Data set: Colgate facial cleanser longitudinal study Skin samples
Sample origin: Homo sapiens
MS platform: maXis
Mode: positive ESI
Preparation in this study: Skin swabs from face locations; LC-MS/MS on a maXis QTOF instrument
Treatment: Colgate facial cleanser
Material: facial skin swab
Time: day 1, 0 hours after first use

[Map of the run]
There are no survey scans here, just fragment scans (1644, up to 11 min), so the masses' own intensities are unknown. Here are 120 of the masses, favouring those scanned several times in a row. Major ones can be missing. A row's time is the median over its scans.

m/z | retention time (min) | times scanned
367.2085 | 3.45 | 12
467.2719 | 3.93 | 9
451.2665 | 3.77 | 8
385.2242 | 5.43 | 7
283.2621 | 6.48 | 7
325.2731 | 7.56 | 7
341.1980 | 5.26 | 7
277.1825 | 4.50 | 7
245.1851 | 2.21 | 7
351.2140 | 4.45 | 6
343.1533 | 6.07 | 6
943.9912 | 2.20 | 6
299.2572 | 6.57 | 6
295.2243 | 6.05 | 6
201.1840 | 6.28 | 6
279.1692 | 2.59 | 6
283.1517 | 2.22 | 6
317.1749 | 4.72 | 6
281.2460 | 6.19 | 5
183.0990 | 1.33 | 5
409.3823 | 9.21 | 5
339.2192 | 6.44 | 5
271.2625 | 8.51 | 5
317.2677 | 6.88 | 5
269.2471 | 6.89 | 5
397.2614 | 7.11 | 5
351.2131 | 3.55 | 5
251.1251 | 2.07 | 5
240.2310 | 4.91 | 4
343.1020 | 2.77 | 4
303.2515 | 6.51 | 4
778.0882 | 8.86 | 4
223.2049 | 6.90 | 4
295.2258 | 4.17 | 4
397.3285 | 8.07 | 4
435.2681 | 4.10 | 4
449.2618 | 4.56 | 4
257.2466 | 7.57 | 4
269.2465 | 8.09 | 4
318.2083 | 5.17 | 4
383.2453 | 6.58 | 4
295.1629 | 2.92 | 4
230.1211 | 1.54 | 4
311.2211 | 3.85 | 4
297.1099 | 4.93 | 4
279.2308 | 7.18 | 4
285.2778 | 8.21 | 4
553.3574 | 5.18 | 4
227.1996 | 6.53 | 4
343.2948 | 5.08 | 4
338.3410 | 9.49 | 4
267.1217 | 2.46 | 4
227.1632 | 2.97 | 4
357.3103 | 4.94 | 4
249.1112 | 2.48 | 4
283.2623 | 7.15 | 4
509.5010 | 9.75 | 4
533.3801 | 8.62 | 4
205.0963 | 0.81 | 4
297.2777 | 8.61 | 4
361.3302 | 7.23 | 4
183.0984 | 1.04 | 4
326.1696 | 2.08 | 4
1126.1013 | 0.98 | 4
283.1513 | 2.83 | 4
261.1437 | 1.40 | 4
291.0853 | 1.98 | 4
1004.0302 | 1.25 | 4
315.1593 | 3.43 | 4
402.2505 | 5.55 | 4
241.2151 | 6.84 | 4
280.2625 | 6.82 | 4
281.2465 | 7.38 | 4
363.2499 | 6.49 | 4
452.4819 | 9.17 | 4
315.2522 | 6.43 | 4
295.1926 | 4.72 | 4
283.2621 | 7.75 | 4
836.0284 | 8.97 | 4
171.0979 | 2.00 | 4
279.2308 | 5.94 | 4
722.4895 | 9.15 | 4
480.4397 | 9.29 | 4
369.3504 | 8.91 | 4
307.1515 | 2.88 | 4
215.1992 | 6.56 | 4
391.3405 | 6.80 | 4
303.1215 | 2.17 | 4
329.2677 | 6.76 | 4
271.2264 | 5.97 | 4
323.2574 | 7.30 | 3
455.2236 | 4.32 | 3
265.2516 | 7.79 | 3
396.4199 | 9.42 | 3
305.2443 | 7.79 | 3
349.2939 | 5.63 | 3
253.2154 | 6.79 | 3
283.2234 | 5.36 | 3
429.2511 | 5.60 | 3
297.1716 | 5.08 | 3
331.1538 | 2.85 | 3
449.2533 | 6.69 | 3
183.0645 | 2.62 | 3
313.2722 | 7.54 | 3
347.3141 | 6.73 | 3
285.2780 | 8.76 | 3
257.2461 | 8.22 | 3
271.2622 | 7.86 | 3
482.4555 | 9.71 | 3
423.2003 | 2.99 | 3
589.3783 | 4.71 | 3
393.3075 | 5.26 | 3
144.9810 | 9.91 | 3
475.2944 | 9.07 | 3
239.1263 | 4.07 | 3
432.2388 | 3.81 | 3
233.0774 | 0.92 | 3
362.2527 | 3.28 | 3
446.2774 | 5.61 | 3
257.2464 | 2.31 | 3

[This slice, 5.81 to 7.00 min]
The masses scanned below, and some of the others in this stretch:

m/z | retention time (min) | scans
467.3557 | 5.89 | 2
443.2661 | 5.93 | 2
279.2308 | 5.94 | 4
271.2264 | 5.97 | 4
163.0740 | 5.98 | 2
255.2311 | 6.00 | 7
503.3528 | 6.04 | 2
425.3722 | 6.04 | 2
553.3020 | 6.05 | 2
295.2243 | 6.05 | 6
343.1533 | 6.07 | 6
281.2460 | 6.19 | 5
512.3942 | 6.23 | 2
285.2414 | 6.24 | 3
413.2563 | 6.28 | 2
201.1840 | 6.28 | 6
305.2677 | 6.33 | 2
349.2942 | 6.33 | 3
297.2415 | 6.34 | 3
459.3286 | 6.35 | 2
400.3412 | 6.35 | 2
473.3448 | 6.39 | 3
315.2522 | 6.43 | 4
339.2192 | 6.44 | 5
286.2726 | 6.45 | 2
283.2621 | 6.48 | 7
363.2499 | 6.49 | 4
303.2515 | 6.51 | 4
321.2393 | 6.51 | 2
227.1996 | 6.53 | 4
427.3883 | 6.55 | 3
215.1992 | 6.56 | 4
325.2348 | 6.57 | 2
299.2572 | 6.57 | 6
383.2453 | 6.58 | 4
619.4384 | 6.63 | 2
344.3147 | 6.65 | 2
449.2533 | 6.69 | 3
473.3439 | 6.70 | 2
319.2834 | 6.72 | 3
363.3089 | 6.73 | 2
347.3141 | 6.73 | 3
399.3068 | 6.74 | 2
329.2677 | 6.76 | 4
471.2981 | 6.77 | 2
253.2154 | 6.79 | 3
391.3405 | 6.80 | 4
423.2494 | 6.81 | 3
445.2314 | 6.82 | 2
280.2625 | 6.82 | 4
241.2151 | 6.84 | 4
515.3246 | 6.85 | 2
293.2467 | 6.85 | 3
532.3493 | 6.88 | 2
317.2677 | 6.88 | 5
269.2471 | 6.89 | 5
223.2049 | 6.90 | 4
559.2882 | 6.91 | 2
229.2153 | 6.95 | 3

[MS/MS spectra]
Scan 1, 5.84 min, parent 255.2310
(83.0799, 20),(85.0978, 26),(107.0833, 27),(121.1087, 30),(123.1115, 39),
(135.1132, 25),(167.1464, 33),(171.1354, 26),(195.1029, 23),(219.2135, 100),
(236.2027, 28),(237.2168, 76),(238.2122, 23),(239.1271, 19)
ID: Ion C16H31O2+, likely [M+H]+ of C16H30O2; structure open. Much of the strong signal is not assigned to this ion.

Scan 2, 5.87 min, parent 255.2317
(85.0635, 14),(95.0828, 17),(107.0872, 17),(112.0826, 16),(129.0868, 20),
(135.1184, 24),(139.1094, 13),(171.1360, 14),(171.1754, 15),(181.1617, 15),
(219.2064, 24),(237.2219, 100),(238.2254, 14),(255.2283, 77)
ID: Neutral losses: H2O to 237.2219. By mass alone: 171.1754 C11H23O+. Formula: undetermined. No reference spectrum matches.

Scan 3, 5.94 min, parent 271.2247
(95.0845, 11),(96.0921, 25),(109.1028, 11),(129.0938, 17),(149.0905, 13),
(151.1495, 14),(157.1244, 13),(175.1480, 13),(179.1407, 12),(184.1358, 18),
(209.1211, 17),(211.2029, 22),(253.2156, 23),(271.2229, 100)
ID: Neutral losses: H2O to 253.2156, C2H4O2 to 211.2029. Formula: undetermined. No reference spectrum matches.

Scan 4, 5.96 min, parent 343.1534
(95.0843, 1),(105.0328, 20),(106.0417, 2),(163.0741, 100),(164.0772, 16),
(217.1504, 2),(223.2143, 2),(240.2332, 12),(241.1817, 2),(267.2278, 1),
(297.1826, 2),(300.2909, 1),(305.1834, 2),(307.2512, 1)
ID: [M+H]+ of C20H22O5, probably Di(propylene glycol) dibenzoate, CC(COCC(C)OC(=O)c1ccccc1)OC(=O)c1ccccc1. This scan alone may not settle the call. Estimated probability 0.74.
Structure candidates for C20H22O5 [M+H]+, most likely first:
Di(propylene glycol) dibenzoate, CC(COCC(C)OC(=O)c1ccccc1)OC(=O)c1ccccc1 (0.74)
2-(2-benzoyloxypropoxy)propyl benzoate, CC(COC(=O)c1ccccc1)OCC(C)OC(=O)c1ccccc1 (0.05)
not listed (0.21)
Peaks:
m/z 105.0328 C7H5O+ benzoyl
m/z 163.0741 C10H11O2+ (*CC(C)OC(=O)c1ccccc1)

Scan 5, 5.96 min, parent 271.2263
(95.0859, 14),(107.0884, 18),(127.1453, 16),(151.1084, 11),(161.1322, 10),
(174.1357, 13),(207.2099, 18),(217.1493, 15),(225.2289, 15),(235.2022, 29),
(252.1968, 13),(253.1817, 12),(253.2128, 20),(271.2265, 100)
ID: Composition C16H31O3+; not identified further. This scan alone may not settle the call.

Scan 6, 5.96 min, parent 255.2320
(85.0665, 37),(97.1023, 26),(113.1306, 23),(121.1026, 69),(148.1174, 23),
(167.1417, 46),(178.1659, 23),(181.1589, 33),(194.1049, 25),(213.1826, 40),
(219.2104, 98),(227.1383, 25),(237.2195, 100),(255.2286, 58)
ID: Neutral losses: 2 H2O to 219.2104. By mass alone: 97.1023 C7H13+. Formula: undetermined. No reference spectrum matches.

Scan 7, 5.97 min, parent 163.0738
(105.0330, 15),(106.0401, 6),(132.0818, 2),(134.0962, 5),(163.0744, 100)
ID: Ion C10H11O2+, likely [M+H]+ of C10H10O2; structure open. Estimated probability 0.83.
Structure candidates for C10H10O2 [M+H]+, most likely first:
Benzoylacetone, CC(=O)CC(=O)c1ccccc1 (0.10)
Allyl benzoate, C=CCOC(=O)c1ccccc1 (0.04)
not listed (0.86)
Peaks:
m/z 105.0330 C7H5O+
m/z 163.0744 precursor

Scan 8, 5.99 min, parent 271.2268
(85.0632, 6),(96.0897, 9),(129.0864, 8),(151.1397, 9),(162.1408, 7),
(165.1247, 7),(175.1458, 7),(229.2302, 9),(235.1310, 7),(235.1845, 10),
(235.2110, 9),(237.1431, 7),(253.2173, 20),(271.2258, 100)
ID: Best ion formula, uncertain: C16H31O3+.

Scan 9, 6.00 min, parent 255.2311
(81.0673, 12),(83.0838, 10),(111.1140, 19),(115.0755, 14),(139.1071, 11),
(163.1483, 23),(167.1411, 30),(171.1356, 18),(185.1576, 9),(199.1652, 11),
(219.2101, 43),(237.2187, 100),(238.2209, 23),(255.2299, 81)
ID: Composition C16H31O2+; not identified further. This scan alone may not settle the call.

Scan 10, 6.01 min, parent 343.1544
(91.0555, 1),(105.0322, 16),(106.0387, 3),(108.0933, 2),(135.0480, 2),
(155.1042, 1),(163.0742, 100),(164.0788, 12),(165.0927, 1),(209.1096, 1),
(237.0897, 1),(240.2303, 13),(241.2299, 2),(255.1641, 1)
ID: Likely Di(propylene glycol) dibenzoate, CC(COCC(C)OC(=O)c1ccccc1)OC(=O)c1ccccc1 or a close isomer (C20H22O5, [M+H]+). This scan alone may not settle the call. Estimated probability 0.70.
Structure candidates for C20H22O5 [M+H]+, most likely first:
Di(propylene glycol) dibenzoate, CC(COCC(C)OC(=O)c1ccccc1)OC(=O)c1ccccc1 (0.38)
not listed (0.62)
Peaks:
m/z 105.0322 C7H5O+
m/z 163.0742 C10H11O2+

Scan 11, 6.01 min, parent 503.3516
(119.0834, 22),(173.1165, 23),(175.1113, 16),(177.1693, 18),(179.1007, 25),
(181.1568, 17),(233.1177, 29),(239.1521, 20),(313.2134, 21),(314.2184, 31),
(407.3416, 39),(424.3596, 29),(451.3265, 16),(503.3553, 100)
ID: Best ion formula, uncertain: C25H52NaO8+. Another ion of the same compound would help confirm this. Much of the strong signal is not assigned to this ion.

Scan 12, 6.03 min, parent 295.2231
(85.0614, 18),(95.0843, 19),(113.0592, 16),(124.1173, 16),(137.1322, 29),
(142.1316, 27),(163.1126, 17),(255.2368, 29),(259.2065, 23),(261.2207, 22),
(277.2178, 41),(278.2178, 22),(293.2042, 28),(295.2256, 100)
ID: Formula: undetermined. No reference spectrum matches.

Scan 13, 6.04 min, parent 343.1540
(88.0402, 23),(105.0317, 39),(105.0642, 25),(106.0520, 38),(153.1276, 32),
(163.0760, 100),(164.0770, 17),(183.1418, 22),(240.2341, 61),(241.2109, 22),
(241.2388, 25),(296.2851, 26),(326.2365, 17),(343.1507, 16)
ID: Tentatively Di(propylene glycol) dibenzoate, CC(COCC(C)OC(=O)c1ccccc1)OC(=O)c1ccccc1 (C20H22O5, [M+H]+). Much of the strong signal is not assigned to this ion.

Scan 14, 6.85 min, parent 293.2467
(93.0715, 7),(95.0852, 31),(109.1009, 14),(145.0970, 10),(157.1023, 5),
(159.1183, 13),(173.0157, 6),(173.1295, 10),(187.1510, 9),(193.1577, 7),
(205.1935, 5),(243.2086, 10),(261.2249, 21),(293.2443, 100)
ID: A weak lead: FA 18:3 methyl ester, C19H32O2, [M+H]+.

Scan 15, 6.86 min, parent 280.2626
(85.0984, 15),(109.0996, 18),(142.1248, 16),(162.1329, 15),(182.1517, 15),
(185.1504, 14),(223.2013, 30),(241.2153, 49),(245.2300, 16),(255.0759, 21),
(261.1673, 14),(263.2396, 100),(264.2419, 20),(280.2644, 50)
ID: Best ion formula, uncertain: C18H34NO+. Much of the strong signal is not assigned to this ion.

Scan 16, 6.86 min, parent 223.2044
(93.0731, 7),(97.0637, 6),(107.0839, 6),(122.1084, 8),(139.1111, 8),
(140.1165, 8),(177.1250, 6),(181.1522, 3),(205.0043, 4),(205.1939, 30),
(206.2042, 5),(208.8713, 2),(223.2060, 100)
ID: Ion C15H27O+, likely [M+H]+ of C15H26O; structure open. Estimated probability 0.87.
Structure candidates for C15H26O [M+H]+, most likely first:
Guaiol(-), CC1CCC(C(C)(C)O)CC2=C1CCC2C (0.43)
CC1CCC2(O)C1=CC(C)(C)CC2C(C)C (0.03)
not listed (0.54)
Peaks:
m/z 97.0637 C6H9O+
m/z 139.1111 C9H15O+
m/z 205.1939 C15H25+
m/z 223.2060 precursor

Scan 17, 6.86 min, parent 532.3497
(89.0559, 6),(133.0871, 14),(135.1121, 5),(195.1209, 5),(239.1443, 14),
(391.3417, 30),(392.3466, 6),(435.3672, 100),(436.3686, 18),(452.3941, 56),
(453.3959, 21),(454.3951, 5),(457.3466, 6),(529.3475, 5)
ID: [M+NH4]+ of C24H50O9S; a weak lead is CCCCCCCCCCCCCCOCCOCCOCCOCCOCCOS(=O)(=O)O or something close to it. Estimated probability 0.51.
Peaks:
m/z 391.3417 C22H47O5+
m/z 435.3672 C24H51O6+

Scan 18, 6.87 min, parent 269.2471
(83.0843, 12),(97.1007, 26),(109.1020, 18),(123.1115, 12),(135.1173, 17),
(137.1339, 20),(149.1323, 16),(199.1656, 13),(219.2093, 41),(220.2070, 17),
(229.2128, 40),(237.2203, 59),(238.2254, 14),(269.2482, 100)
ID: Ion C17H33O2+, likely [M+H]+ of C17H32O2; structure open.

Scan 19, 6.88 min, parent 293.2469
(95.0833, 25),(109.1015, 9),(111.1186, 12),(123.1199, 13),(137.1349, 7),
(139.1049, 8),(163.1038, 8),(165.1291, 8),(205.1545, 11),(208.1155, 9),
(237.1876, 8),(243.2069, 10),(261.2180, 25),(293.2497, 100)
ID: Composition C19H33O2+; not identified further.

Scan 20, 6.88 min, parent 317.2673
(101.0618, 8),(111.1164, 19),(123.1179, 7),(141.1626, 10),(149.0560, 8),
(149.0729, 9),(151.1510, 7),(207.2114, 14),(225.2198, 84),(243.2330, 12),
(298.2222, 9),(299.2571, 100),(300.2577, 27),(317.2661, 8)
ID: Likely the lipid MG 15:0 (C18H36O4, [M+H]+). Estimated probability 0.77.
Peaks:
m/z 111.1164 C8H15+
m/z 123.1179 C9H15+
m/z 141.1626 C10H21+
m/z 207.2114 C15H27+
m/z 225.2198 C15H29O+
m/z 243.2330 C15H31O2+
m/z 299.2571 C18H35O3+
m/z 317.2661 precursor

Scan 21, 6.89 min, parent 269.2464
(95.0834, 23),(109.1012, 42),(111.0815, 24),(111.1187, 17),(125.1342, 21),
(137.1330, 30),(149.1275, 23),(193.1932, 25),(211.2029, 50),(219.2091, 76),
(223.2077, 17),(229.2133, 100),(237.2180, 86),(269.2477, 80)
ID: Composition C17H33O2+; not identified further.

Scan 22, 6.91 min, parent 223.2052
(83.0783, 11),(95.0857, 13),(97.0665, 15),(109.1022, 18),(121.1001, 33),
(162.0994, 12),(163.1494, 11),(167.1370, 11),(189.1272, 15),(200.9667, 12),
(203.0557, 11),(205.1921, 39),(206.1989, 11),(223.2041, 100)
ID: Ion C15H27O+, likely [M+H]+ of C15H26O; structure open.

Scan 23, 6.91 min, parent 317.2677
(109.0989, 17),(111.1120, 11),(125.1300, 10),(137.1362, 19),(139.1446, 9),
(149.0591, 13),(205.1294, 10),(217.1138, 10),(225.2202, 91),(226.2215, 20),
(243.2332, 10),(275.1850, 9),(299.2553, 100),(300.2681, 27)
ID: A weak lead: MG 15:0, C18H36O4, [M+H]+. This scan alone may not settle the call. Estimated probability 0.54.
Peaks:
m/z 225.2202 C15H29O+
m/z 243.2332 C15H31O2+
m/z 299.2553 C18H35O3+

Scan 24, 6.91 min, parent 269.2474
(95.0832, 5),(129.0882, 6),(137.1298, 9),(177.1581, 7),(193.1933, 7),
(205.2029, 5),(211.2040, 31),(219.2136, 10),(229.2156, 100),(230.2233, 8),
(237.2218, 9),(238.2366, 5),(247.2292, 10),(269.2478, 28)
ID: Ion C17H33O2+, likely [M+H]+ of C17H32O2; structure open. This scan alone may not settle the call. Estimated probability 0.74.
Peaks:
m/z 193.1933 C14H25+
m/z 211.2040 C14H27O+
m/z 229.2156 C14H29O2+
m/z 237.2218 C16H29O+
m/z 269.2478 precursor

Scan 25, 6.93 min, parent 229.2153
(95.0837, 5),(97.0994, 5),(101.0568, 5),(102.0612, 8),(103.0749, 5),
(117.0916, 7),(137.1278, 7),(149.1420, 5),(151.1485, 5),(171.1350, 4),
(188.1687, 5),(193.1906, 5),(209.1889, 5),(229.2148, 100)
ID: Composition C14H29O2+; not identified further. Possibly formed in the source.

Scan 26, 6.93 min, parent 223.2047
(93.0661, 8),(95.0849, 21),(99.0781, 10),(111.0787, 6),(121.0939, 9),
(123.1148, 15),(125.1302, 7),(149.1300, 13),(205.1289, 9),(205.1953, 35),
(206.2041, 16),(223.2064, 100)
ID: Composition C15H27O+; not identified further. This scan alone may not settle the call.

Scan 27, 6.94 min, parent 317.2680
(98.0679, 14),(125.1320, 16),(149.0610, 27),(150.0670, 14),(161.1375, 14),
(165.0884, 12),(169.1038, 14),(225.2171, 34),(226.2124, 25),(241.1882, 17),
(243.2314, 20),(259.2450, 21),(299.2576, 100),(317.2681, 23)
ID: A weak lead: MG 15:0, C18H36O4, [M+H]+.

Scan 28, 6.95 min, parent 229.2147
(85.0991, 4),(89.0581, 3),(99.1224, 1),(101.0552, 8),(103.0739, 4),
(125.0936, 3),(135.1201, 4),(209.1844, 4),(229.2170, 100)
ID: Best ion formula, uncertain: C14H29O2+. Possibly formed in the source.

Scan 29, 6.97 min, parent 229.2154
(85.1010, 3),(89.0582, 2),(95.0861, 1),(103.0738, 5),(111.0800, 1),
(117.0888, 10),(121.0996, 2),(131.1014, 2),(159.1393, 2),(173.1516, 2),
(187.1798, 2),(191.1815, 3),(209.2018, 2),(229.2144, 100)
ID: Ion C14H29O2+, likely [M+H]+ of C14H28O2; structure open.

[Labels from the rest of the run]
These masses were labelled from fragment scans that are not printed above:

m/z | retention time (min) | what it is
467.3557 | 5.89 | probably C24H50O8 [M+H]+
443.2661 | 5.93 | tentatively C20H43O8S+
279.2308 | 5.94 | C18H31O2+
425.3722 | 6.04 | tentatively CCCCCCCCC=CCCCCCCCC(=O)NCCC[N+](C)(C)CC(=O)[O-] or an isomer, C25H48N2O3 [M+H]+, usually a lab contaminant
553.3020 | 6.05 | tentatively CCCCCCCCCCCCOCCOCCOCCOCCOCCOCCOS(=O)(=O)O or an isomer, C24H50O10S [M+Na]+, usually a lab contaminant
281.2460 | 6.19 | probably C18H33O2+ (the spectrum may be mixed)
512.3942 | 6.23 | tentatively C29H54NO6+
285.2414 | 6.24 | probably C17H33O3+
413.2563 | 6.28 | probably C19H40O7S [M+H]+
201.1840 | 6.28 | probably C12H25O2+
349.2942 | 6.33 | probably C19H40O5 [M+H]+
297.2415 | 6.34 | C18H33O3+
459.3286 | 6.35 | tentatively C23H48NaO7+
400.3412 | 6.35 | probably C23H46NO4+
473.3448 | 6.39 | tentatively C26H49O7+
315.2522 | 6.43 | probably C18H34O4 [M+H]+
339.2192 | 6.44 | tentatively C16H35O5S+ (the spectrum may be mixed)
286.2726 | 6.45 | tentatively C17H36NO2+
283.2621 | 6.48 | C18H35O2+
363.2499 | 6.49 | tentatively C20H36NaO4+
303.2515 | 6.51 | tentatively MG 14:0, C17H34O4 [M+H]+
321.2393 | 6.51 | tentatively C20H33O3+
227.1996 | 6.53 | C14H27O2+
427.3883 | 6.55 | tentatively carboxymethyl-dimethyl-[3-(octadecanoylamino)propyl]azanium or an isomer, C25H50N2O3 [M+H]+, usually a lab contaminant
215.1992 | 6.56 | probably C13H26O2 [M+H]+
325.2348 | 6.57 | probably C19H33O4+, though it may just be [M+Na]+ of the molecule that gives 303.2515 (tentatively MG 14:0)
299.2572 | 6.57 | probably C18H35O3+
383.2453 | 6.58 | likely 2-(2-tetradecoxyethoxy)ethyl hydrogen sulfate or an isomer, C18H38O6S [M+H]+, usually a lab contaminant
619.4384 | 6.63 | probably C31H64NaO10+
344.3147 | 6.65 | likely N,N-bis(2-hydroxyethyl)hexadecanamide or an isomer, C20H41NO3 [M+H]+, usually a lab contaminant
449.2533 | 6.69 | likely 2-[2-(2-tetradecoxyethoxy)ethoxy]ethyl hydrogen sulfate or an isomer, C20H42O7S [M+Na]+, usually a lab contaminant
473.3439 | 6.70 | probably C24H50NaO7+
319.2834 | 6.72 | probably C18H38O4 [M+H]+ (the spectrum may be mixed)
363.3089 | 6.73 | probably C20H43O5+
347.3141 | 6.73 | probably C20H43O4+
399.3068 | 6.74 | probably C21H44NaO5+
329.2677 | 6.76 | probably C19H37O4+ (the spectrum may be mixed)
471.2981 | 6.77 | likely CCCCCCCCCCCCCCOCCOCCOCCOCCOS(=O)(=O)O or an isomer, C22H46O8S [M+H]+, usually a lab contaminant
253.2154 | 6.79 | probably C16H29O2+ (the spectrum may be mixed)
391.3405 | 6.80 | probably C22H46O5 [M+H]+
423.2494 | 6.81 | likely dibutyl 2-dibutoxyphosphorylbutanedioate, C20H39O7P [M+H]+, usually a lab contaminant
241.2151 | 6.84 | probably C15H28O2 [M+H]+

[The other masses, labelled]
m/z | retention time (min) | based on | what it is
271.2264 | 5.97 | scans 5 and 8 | probably C16H31O3+
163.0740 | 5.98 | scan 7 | probably C10H10O2 [M+H]+
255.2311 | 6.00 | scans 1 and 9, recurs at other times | probably C16H30O2 [M+H]+ (the spectrum may be mixed) (perhaps background, or a peak's tail)
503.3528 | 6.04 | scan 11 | tentatively C25H52NaO8+ (the spectrum may be mixed)
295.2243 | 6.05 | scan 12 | not assigned
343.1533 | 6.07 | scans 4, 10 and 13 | likely Di(propylene glycol) dibenzoate, C20H22O5 [M+H]+, usually a lab contaminant
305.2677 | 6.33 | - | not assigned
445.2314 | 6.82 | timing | probably [M+Na]+ of the molecule that gives 423.2494 (likely dibutyl 2-dibutoxyphosphorylbutanedioate), usually a lab contaminant
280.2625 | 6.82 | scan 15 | tentatively C18H34NO+ (the spectrum may be mixed)
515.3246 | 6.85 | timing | probably [M+H]+ of the molecule that gives 532.3493 (tentatively CCCCCCCCCCCCCCOCCOCCOCCOCCOCCOS(=O)(=O)O or an isomer), usually a lab contaminant
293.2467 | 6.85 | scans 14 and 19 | tentatively FA 18:3 methyl ester, C19H32O2 [M+H]+
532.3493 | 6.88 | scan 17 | tentatively CCCCCCCCCCCCCCOCCOCCOCCOCCOCCOS(=O)(=O)O or an isomer, C24H50O9S [M+NH4]+, usually a lab contaminant
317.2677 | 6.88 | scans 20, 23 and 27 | likely MG 15:0, C18H36O4 [M+H]+
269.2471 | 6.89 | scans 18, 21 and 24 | probably C17H32O2 [M+H]+
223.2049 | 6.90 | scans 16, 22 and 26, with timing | probably [M+H-H2O]+ of the molecule that gives 241.2151 (C15H28O2)
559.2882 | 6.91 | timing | probably [M+2Na-H]+ of the molecule that gives 532.3493 (tentatively CCCCCCCCCCCCCCOCCOCCOCCOCCOCCOS(=O)(=O)O or an isomer), usually a lab contaminant
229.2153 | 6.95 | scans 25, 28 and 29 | probably C14H28O2 [M+H]+

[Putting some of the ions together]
- At 6.81 min, 2 masses probably come from one molecule, likely dibutyl 2-dibutoxyphosphorylbutanedioate (C20H39O7P), usually a lab contaminant: 423.2494 [M+H]+ and 445.2314 [M+Na]+.
- At 6.84 min, 2 masses probably come from one molecule, C15H28O2: 241.2151 [M+H]+ and 223.2049 [M+H-H2O]+.
- At 6.88 min, 3 masses probably come from one molecule, tentatively CCCCCCCCCCCCCCOCCOCCOCCOCCOCCOS(=O)(=O)O or an isomer (C24H50O9S), usually a lab contaminant: 532.3493 [M+NH4]+, 515.3246 [M+H]+ and 559.2882 [M+2Na-H]+.